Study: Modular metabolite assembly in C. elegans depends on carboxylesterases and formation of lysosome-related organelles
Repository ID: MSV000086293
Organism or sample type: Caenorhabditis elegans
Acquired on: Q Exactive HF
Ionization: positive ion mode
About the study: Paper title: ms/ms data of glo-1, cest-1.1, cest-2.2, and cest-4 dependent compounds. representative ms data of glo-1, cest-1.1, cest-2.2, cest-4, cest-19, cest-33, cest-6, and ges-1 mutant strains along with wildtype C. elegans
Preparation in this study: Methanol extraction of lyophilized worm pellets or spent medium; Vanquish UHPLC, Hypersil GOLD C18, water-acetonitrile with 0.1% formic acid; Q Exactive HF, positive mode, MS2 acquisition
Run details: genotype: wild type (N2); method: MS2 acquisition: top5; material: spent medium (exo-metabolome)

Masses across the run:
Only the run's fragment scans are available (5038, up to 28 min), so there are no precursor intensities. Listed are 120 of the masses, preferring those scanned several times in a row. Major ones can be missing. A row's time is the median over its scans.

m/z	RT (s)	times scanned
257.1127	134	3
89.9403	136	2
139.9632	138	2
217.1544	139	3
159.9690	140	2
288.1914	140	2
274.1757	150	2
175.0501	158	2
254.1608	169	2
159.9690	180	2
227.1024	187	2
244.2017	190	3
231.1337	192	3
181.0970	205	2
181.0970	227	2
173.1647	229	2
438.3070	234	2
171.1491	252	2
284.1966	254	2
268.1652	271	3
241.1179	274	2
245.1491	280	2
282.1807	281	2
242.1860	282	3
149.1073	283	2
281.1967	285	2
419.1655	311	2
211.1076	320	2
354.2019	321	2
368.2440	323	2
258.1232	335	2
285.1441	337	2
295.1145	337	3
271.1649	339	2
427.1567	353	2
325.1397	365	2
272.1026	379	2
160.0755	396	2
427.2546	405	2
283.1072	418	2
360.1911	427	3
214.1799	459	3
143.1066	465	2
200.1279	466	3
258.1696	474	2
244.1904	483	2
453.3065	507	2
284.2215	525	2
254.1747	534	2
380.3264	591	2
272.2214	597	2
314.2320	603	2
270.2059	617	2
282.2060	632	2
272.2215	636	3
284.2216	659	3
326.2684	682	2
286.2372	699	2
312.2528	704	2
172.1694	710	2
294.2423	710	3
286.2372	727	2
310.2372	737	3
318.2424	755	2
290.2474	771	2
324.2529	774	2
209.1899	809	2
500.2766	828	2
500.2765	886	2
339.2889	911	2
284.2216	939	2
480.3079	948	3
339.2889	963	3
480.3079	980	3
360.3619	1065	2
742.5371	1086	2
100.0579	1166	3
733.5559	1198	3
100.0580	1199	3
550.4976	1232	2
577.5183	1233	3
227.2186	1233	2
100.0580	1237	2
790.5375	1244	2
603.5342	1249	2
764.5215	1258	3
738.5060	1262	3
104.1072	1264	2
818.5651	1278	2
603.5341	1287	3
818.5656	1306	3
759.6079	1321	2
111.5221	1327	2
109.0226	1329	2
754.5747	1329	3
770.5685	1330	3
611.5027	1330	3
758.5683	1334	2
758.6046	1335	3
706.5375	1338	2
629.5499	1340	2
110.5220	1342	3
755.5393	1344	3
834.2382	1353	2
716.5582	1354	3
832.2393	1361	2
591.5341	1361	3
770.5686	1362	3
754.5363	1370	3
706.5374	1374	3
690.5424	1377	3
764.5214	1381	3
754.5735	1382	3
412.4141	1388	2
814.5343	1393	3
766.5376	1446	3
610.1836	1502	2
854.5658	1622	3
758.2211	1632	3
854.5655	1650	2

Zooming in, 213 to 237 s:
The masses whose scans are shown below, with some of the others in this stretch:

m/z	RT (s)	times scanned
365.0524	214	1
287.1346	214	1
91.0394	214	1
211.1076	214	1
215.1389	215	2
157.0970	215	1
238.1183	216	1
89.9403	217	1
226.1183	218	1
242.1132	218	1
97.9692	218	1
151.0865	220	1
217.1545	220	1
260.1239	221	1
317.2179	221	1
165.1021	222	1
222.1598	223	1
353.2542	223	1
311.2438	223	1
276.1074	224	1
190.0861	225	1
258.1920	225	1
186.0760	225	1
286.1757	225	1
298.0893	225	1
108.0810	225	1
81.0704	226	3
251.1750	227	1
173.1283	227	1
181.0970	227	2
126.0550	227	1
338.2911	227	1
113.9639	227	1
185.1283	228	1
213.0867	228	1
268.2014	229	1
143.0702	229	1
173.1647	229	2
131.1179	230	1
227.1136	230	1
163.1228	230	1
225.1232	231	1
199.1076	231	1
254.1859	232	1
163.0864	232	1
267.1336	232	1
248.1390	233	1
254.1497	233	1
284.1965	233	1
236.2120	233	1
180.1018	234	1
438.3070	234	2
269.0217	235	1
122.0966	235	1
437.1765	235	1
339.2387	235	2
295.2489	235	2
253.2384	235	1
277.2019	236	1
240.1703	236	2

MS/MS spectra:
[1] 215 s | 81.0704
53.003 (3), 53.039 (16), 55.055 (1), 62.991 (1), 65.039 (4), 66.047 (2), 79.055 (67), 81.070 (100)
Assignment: Mass differences fit C2H4 to 53.039. Low-mass fragments fit 79.055 C6H7+, 65.039 C5H5+. No confident formula. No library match.

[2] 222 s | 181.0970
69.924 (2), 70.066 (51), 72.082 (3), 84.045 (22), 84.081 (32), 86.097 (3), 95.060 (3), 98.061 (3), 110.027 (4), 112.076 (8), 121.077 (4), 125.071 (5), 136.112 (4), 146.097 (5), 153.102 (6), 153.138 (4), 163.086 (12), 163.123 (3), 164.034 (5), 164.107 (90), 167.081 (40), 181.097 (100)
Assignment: Ion formula probably C9H13N2O2+. (p = 0.83).
Peak formulas, by exact mass: 181.097: C9H13N2O2+ (precursor); 167.081: C8H11N2O2+ loss of CH2; 163.086: C9H11N2O+ loss of H2O; 153.102: C8H13N2O+ loss of CO; 125.071: C6H9N2O+ loss of C3H4O; 112.076: C6H10NO+ loss of C3H3NO; 84.081: C5H10N+ loss of C4H3NO2; 84.045: C4H6NO+ loss of C5H7NO; 70.066: C4H8N+ loss of C5H5NO2

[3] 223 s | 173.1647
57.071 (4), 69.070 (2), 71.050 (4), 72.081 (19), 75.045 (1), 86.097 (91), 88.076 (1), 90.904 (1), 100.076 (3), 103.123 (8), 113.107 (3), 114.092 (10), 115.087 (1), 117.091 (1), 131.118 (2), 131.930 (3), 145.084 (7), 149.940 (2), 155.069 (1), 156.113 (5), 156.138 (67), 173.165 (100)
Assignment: Likely formula C9H20N2O ([M+H]+, ion C9H21N2O+). (p = 0.96). Class: Carboximidic acids and derivatives.
Peak formulas, by exact mass: 173.165: C9H21N2O+ (precursor); 156.138: C9H18NO+ loss of NH3; 114.092: C6H12NO+ loss of C3H9N; 103.123: C5H15N2+ loss of C4H6O; 86.097: C5H12N+ loss of C4H9NO; 72.081: C4H10N+ loss of C5H11NO; 71.050: C4H7O+ loss of C5H14N2; 57.071: C4H9+ loss of C5H12N2O
Ranked candidates for C9H20N2O [M+H]+: N-(5-aminopentyl)butanamide, CCCC(=O)NCCCCCN (in silico), p=11%; N-(5-aminopentyl)-2-methylpropanamide, CC(C)C(=O)NCCCCCN, p=5%; none of these, p=84%

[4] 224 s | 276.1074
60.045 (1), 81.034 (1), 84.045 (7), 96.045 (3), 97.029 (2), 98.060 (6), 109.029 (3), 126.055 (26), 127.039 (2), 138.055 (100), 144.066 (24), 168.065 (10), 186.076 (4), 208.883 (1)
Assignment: Composition C11H18NO7+; not identified further. (p = 1.00). Class: Organooxygen compounds.
Peak formulas, by exact mass: 186.076: C8H12NO4+ loss of C3H6O3; 168.065: C8H10NO3+ loss of C3H8O4; 144.066: C6H10NO3+ loss of C5H8O4; 138.055: C7H8NO2+ loss of C4H10O5; 126.055: C6H8NO2+ loss of C5H10O5; 98.060: C5H8NO+ loss of C6H10O6; 84.045: C4H6NO+ loss of C7H12O6

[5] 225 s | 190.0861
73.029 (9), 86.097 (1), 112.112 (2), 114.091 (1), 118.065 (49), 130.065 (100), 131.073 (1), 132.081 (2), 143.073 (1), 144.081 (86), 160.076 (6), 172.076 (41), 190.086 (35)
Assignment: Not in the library, but it fragments like Indolelactic acid (O=C(O)C(O)Cc1c[nH]c2ccccc12) offset by -15.9949 = -O. Formula C11H11NO2, [M+H]+. The link is tentative.
Peak formulas, by exact mass: 190.086: C11H12NO2+ (precursor); 172.076: C11H10NO+ loss of H2O; 160.076: C10H10NO+ loss of CH2O; 144.081: C10H10N+ loss of CH2O2; 132.081: C9H10N+ loss of C2H2O2; 130.065: C9H8N+ loss of C2H4O2; 118.065: C8H8N+ loss of C3H4O2

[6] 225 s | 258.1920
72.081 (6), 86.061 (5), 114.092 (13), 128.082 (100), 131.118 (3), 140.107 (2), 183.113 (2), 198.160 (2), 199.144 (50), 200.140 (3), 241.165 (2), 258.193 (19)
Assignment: Ion formula probably C11H24N5O2+. (p = 0.51).
Peak formulas, by exact mass: 258.193: C11H24N5O2+ (precursor); 199.144: C10H19N2O2+ loss of CH5N3; 128.082: C5H10N3O+ loss of C6H14N2O; 114.092: C6H12NO+ loss of C5H12N4O; 86.061: C4H8NO+ loss of C7H16N4O; 72.081: C4H10N+ loss of C7H14N4O2

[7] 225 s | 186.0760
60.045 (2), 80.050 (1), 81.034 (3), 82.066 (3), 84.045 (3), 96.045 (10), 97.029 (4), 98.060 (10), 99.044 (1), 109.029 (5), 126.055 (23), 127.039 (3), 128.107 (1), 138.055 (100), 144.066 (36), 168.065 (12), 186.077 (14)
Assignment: Composition C8H12NO4+; not identified further. (p = 1.00). Class: Organooxygen compounds.
Peak formulas, by exact mass: 186.077: C8H12NO4+ (precursor); 168.065: C8H10NO3+ loss of H2O; 144.066: C6H10NO3+ loss of C2H2O; 138.055: C7H8NO2+ loss of CH4O2; 126.055: C6H8NO2+ loss of C2H4O2; 109.029: C6H5O2+ loss of C2H7NO2; 98.060: C5H8NO+ loss of C3H4O3; 96.045: C5H6NO+ loss of C3H6O3

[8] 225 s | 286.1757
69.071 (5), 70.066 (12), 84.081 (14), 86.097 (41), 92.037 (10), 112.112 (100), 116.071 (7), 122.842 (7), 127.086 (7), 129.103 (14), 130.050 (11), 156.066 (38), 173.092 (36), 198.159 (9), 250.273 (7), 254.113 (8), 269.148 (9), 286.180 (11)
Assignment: Likely formula C13H23N3O4 ([M+H]+, ion C13H24N3O4+). (p = 0.83).
Peak formulas, by exact mass: 286.180: C13H24N3O4+ (precursor); 173.092: C7H13N2O3+ loss of C6H11NO; 156.066: C7H10NO3+ loss of C6H14N2O; 130.050: C5H8NO3+ loss of C8H16N2O; 129.103: C6H13N2O+ loss of C7H11NO3; 127.086: C6H11N2O+ loss of C7H13NO3; 116.071: C5H10NO2+ loss of C8H14N2O2; 112.112: C7H14N+ loss of C6H10N2O4; 92.037: C5H4N2+•; 86.097: C5H12N+; 84.081: C5H10N+; 70.066: C4H8N+; 69.071: C5H9+

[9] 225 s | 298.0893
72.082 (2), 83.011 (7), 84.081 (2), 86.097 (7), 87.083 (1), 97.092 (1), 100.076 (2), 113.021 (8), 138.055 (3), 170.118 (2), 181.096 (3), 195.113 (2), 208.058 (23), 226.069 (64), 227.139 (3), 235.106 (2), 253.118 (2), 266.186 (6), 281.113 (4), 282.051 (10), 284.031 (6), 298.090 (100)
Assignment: Likely formula C11H17NO7 ([M+Na]+, ion C11H17NNaO7+). (p = 0.95).
Peak formulas, by exact mass: 298.090: C11H17NNaO7+ (precursor); 226.069: C8H13NNaO5+ loss of C3H4O2; 208.058: C8H11NNaO4+ loss of C3H6O3; 138.055: C7H8NO2+ loss of C4H9NaO5; 113.021: C3H6NaO3+ loss of C8H11NO4; 86.097: C5H12N+; 83.011: C2H4NaO2+
Ranked candidates for C11H17NO7 [M+Na]+: CC(O)=NC1C2OCC(O2)C(O)C1OC(C)C(=O)O, p=29%; CC(=O)NC1C2COC(O2)C(O)C1OC(C)C(=O)O, p=5%; none of these, p=66%

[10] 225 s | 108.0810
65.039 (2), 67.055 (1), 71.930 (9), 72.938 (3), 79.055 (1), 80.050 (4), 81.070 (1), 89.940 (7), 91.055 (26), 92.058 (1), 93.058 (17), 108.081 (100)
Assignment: Likely formula C7H9N ([M+H]+, ion C7H10N+). (p = 0.80).
Peak formulas, by exact mass: 108.081: C7H10N+ (precursor); 93.058: C6H7N+•; 91.055: C7H7+ loss of NH3; 81.070: C6H9+ loss of HCN; 80.050: C5H6N+ loss of C2H4; 79.055: C6H7+ loss of CH3N; 67.055: C5H7+ loss of C2H3N; 65.039: C5H5+ loss of C2H5N

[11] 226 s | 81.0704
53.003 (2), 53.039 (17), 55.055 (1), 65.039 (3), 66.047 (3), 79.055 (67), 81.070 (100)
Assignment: Mass differences fit C2H4 to 53.039. Low-mass fragments fit 79.055 C6H7+. No confident formula. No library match.

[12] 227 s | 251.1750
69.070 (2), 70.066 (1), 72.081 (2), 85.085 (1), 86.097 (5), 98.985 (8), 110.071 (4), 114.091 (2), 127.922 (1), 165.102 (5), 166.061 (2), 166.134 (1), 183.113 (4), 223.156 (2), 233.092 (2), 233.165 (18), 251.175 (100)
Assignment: Ion formula probably C14H23N2O2+. (p = 0.89).
Peak formulas, by exact mass: 251.175: C14H23N2O2+ (precursor); 233.165: C14H21N2O+ loss of H2O; 183.113: C9H15N2O2+ loss of C5H8; 114.091: C6H12NO+ loss of C8H11NO; 86.097: C5H12N+ loss of C9H11NO2; 72.081: C4H10N+ loss of C10H13NO2; 70.066: C4H8N+ loss of C10H15NO2; 69.070: C5H9+ loss of C9H14N2O2

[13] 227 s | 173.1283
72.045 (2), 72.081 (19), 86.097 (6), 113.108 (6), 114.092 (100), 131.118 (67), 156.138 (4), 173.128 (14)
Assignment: Likely formula C8H16N2O2 ([M+H]+, ion C8H17N2O2+). (p = 1.00). Class: Carboxylic acids and derivatives.
Peak formulas, by exact mass: 173.128: C8H17N2O2+ (precursor); 131.118: C6H15N2O+ loss of C2H2O; 114.092: C6H12NO+ loss of C2H5NO; 113.108: C6H13N2+ loss of C2H4O2; 86.097: C5H12N+ loss of C3H5NO2; 72.081: C4H10N+ loss of C4H7NO2

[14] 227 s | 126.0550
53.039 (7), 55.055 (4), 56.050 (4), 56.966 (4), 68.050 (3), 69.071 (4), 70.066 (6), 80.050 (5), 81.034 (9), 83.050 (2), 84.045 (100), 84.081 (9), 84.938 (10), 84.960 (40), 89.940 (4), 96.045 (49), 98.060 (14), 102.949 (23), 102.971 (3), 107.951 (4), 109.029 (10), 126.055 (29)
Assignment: Composition C6H8NO2+; not identified further. Possibly formed in the source. (p = 1.00).
Peak formulas, by exact mass: 126.055: C6H8NO2+ (precursor); 109.029: C6H5O2+ loss of NH3; 98.060: C5H8NO+ loss of CO; 96.045: C5H6NO+ loss of CH2O; 84.045: C4H6NO+ loss of C2H2O; 81.034: C5H5O+ loss of CH3NO; 80.050: C5H6N+ loss of CH2O2; 70.066: C4H8N+ loss of C2O2; 53.039: C4H5+ loss of C2H3NO2

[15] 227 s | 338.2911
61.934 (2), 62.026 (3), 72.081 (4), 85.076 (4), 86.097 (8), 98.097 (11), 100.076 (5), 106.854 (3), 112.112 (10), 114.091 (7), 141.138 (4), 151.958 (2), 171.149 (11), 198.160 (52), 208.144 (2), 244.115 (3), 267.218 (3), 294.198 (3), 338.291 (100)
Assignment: Likely formula C18H35N5O ([M+H]+, ion C18H36N5O+). (p = 0.80).
Peak formulas, by exact mass: 338.291: C18H36N5O+ (precursor); 267.218: C14H27N4O+ loss of C4H9N; 208.144: C11H18N3O+ loss of C7H18N2; 198.160: C10H20N3O+ loss of C8H16N2; 171.149: C9H19N2O+ loss of C9H17N3; 141.138: C8H17N2+ loss of C10H19N3O; 114.091: C6H12NO+; 112.112: C7H14N+; 100.076: C5H10NO+; 98.097: C6H12N+; 86.097: C5H12N+; 85.076: C4H9N2+; 72.081: C4H10N+

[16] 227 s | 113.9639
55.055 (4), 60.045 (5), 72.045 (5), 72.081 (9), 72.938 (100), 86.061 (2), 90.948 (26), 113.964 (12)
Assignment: Reads as inorganic or metal-containing ion. (p = 0.80)

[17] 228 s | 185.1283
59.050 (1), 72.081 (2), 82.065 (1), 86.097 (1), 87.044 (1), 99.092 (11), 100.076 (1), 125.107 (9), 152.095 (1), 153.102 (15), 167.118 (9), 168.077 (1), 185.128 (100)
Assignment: Composition C9H17N2O2+; not identified further. (p = 1.00).
Peak formulas, by exact mass: 185.128: C9H17N2O2+ (precursor); 167.118: C9H15N2O+ loss of H2O; 153.102: C8H13N2O+ loss of CH4O; 125.107: C7H13N2+ loss of C2H4O2; 99.092: C5H11N2+ loss of C4H6O2; 87.044: C4H7O2+ loss of C5H10N2; 86.097: C5H12N+ loss of C4H5NO2; 82.065: C5H8N+ loss of C4H9NO2; 72.081: C4H10N+ loss of C5H7NO2; 59.050: C3H7O+ loss of C6H10N2O

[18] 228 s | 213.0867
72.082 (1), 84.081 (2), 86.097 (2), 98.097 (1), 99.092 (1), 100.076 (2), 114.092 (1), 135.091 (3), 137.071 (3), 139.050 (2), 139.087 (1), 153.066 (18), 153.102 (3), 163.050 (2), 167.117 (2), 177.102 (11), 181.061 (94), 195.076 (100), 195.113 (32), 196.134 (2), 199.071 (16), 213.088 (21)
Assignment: Likely formula C9H12N2O4 ([M+H]+, ion C9H13N2O4+). (p = 0.94).
Peak formulas, by exact mass: 213.088: C9H13N2O4+ (precursor); 199.071: C8H11N2O4+ loss of CH2; 195.076: C9H11N2O3+ loss of H2O; 181.061: C8H9N2O3+ loss of CH4O; 153.066: C7H9N2O2+ loss of C2H4O2

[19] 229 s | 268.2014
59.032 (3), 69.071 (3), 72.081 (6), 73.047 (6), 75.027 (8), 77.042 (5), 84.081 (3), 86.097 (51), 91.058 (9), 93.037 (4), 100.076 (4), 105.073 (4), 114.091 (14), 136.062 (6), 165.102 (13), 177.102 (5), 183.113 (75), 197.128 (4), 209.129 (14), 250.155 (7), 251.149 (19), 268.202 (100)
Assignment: Ion formula probably C14H26N3O2+. (p = 0.68).
Peak formulas, by exact mass: 268.202: C14H26N3O2+ (precursor); 209.129: C11H17N2O2+ loss of C3H9N; 183.113: C9H15N2O2+ loss of C5H11N; 165.102: C9H13N2O+ loss of C5H13NO; 114.091: C6H12NO+ loss of C8H14N2O; 100.076: C5H10NO+ loss of C9H16N2O; 86.097: C5H12N+ loss of C9H14N2O2; 84.081: C5H10N+ loss of C9H16N2O2; 72.081: C4H10N+ loss of C10H16N2O2; 69.071: C5H9+ loss of C9H17N3O2

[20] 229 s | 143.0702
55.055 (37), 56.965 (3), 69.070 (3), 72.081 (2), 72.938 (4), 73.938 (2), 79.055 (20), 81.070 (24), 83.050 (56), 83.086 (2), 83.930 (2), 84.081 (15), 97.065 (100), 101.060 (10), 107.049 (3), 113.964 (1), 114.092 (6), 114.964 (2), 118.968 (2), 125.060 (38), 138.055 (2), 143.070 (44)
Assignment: Precursor ion composition C7H11O3+; no structure assigned.
Peak formulas, by exact mass: 143.070: C7H11O3+ (precursor); 125.060: C7H9O2+ loss of H2O; 101.060: C5H9O2+ loss of C2H2O; 97.065: C6H9O+ loss of CH2O2; 83.050: C5H7O+ loss of C2H4O2; 81.070: C6H9+ loss of CH2O3; 79.055: C6H7+ loss of CH2O2 + H2O; 55.055: C4H7+ loss of C3H4O3

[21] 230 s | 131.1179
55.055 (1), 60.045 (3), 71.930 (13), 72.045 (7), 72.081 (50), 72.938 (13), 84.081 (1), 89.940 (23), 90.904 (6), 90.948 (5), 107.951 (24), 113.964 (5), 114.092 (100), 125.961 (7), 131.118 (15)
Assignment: Composition C6H15N2O+; not identified further. (p = 1.00). Class: Carboximidic acids and derivatives. Possibly formed in the source.
Peak formulas, by exact mass: 131.118: C6H15N2O+ (precursor); 114.092: C6H12NO+ loss of NH3; 72.081: C4H10N+ loss of C2H5NO; 72.045: C3H6NO+ loss of C3H9N

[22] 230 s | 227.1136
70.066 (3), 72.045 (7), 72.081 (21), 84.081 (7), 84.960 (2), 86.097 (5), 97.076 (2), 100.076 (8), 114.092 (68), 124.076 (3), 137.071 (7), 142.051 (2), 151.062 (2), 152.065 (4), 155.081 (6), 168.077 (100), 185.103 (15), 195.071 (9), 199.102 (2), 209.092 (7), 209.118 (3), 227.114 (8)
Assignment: Likely formula C9H14N4O3 ([M+H]+, ion C9H15N4O3+). (p = 0.94).
Peak formulas, by exact mass: 227.114: C9H15N4O3+ (precursor); 185.103: C7H13N4O2+ loss of C2H2O; 168.077: C7H10N3O2+ loss of C2H5NO; 155.081: C7H11N2O2+ loss of C2H4N2O; 137.071: C7H9N2O+ loss of C2H6N2O2; 114.092: C6H12NO+ loss of C3H3N3O2; 100.076: C5H10NO+ loss of C4H5N3O2; 86.097: C5H12N+ loss of C4H3N3O3; 84.081: C5H10N+ loss of C4H5N3O3; 72.081: C4H10N+ loss of C5H5N3O3; 72.045: C3H6NO+ loss of C6H9N3O2

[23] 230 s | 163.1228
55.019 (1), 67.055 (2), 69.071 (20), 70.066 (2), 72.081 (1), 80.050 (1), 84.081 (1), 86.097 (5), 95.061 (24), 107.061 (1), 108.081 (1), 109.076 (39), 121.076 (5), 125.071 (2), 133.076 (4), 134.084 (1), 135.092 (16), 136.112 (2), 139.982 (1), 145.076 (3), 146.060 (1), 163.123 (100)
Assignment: Composition C10H15N2+; not identified further. (p = 0.97).
Peak formulas, by exact mass: 163.123: C10H15N2+ (precursor); 136.112: C9H14N+ loss of HCN; 135.092: C8H11N2+ loss of C2H4; 133.076: C8H9N2+ loss of C2H6; 121.076: C7H9N2+ loss of C3H6; 109.076: C6H9N2+ loss of C4H6; 95.061: C5H7N2+ loss of C5H8; 86.097: C5H12N+ loss of C5H3N; 70.066: C4H8N+ loss of C6H7N; 69.071: C5H9+ loss of C5H6N2; 67.055: C5H7+ loss of C5H8N2

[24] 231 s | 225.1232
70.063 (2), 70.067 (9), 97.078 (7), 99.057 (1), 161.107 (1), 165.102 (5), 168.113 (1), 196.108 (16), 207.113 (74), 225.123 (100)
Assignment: Composition C11H17N2O3+; not identified further. Another ion of the same compound would help confirm this. (p = 0.91).
Peak formulas, by exact mass: 225.123: C11H17N2O3+ (precursor); 207.113: C11H15N2O2+ loss of H2O; 165.102: C9H13N2O+ loss of C2H4O2

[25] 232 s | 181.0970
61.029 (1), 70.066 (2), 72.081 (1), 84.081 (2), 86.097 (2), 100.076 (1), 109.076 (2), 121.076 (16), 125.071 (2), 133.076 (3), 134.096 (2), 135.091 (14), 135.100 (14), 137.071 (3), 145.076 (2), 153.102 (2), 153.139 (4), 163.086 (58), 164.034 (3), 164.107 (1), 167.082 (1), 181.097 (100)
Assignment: Composition C9H13N2O2+; not identified further. (p = 1.00).
Peak formulas, by exact mass: 181.097: C9H13N2O2+ (precursor); 163.086: C9H11N2O+ loss of H2O; 137.071: C7H9N2O+ loss of C2H4O; 135.091: C8H11N2+ loss of CH2O2; 133.076: C8H9N2+ loss of CH4O2; 121.076: C7H9N2+ loss of C2H4O2; 70.066: C4H8N+ loss of C5H5NO2

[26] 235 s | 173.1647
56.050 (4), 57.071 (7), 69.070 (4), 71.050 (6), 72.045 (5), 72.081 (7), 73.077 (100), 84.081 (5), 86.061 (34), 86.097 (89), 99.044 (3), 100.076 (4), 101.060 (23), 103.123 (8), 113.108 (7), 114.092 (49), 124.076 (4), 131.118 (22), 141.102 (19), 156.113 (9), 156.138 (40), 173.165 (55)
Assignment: Likely formula C9H20N2O ([M+H]+, ion C9H21N2O+). (p = 0.92).
Peak formulas, by exact mass: 173.165: C9H21N2O+ (precursor); 156.138: C9H18NO+ loss of NH3; 131.118: C6H15N2O+ loss of C3H6; 114.092: C6H12NO+ loss of C3H9N; 113.108: C6H13N2+ loss of C3H8O; 103.123: C5H15N2+ loss of C4H6O; 86.097: C5H12N+ loss of C4H9NO; 86.061: C4H8NO+ loss of C5H13N; 84.081: C5H10N+ loss of C4H11NO; 73.077: C3H9N2+ loss of C6H12O; 72.081: C4H10N+ loss of C5H11NO; 72.045: C3H6NO+ loss of C6H15N; 71.050: C4H7O+ loss of C5H14N2; 69.070: C5H9+ loss of C4H12N2O; 57.071: C4H9+ loss of C5H12N2O

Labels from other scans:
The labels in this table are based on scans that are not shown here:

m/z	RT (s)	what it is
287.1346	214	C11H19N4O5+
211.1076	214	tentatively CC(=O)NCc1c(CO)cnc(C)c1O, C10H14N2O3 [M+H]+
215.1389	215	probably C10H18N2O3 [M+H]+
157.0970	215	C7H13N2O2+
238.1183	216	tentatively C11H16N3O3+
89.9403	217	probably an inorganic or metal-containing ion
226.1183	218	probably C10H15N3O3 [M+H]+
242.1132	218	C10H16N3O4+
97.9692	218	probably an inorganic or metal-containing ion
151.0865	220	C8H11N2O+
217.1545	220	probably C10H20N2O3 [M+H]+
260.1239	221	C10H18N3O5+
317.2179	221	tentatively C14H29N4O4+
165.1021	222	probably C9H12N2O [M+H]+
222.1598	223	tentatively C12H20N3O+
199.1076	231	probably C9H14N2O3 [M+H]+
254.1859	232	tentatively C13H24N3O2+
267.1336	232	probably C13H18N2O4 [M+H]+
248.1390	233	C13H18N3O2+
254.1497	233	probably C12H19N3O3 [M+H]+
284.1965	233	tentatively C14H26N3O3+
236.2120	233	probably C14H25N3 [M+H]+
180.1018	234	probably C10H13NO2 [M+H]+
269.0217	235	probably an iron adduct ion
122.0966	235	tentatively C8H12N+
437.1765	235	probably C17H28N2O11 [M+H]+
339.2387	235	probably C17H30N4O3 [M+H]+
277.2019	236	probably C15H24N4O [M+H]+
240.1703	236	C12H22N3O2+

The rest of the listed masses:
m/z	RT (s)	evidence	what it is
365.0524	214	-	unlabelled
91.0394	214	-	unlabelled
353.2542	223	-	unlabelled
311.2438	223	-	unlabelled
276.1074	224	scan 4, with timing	probably [M+H]+ of the molecule that gives 298.0893 (C11H17NO7)
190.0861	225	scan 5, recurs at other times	probably C11H11NO2 [M+H]+ (perhaps background, or a peak's tail)
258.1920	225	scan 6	tentatively C11H24N5O2+
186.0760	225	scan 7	C8H12NO4+
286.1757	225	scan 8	probably C13H23N3O4 [M+H]+
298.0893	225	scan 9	probably C11H17NO7 [M+Na]+
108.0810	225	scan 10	probably C7H9N [M+H]+
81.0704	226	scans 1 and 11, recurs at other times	unlabelled (perhaps background, or a peak's tail)
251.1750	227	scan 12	tentatively C14H23N2O2+
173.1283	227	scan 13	probably C8H16N2O2 [M+H]+
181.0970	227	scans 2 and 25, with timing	probably [M+H-H2O]+ of the molecule that gives 199.1076 (C9H14N2O3)
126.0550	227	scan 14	C6H8NO2+
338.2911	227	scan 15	probably C18H35N5O [M+H]+
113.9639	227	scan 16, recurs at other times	probably an inorganic or metal-containing ion (perhaps background, or a peak's tail)
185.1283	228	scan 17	C9H17N2O2+
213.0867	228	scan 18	probably C9H12N2O4 [M+H]+
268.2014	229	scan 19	tentatively C14H26N3O2+
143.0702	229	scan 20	C7H11O3+
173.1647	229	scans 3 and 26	probably C9H20N2O [M+H]+
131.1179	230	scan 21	C6H15N2O+
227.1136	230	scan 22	probably C9H14N4O3 [M+H]+
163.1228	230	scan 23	C10H15N2+
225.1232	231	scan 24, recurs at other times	probably C11H17N2O3+ (perhaps background, or a peak's tail)
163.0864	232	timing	probably [M+H-2H2O]+ of the molecule that gives 199.1076 (C9H14N2O3)
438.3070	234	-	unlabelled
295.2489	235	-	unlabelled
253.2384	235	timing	probably [M+NH4]+ of the molecule that gives 236.2120 (C14H25N3)

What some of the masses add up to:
- At 225 s, 2 masses probably come from one molecule, C11H17NO7: 298.0893 [M+Na]+ and 276.1074 [M+H]+.
- At 231 s, 3 masses probably come from one molecule, C9H14N2O3: 199.1076 [M+H]+, 181.0970 [M+H-H2O]+ and 163.0864 [M+H-2H2O]+.
- At 233 s, 2 masses probably come from one molecule, C14H25N3: 236.2120 [M+H]+ and 253.2384 [M+NH4]+.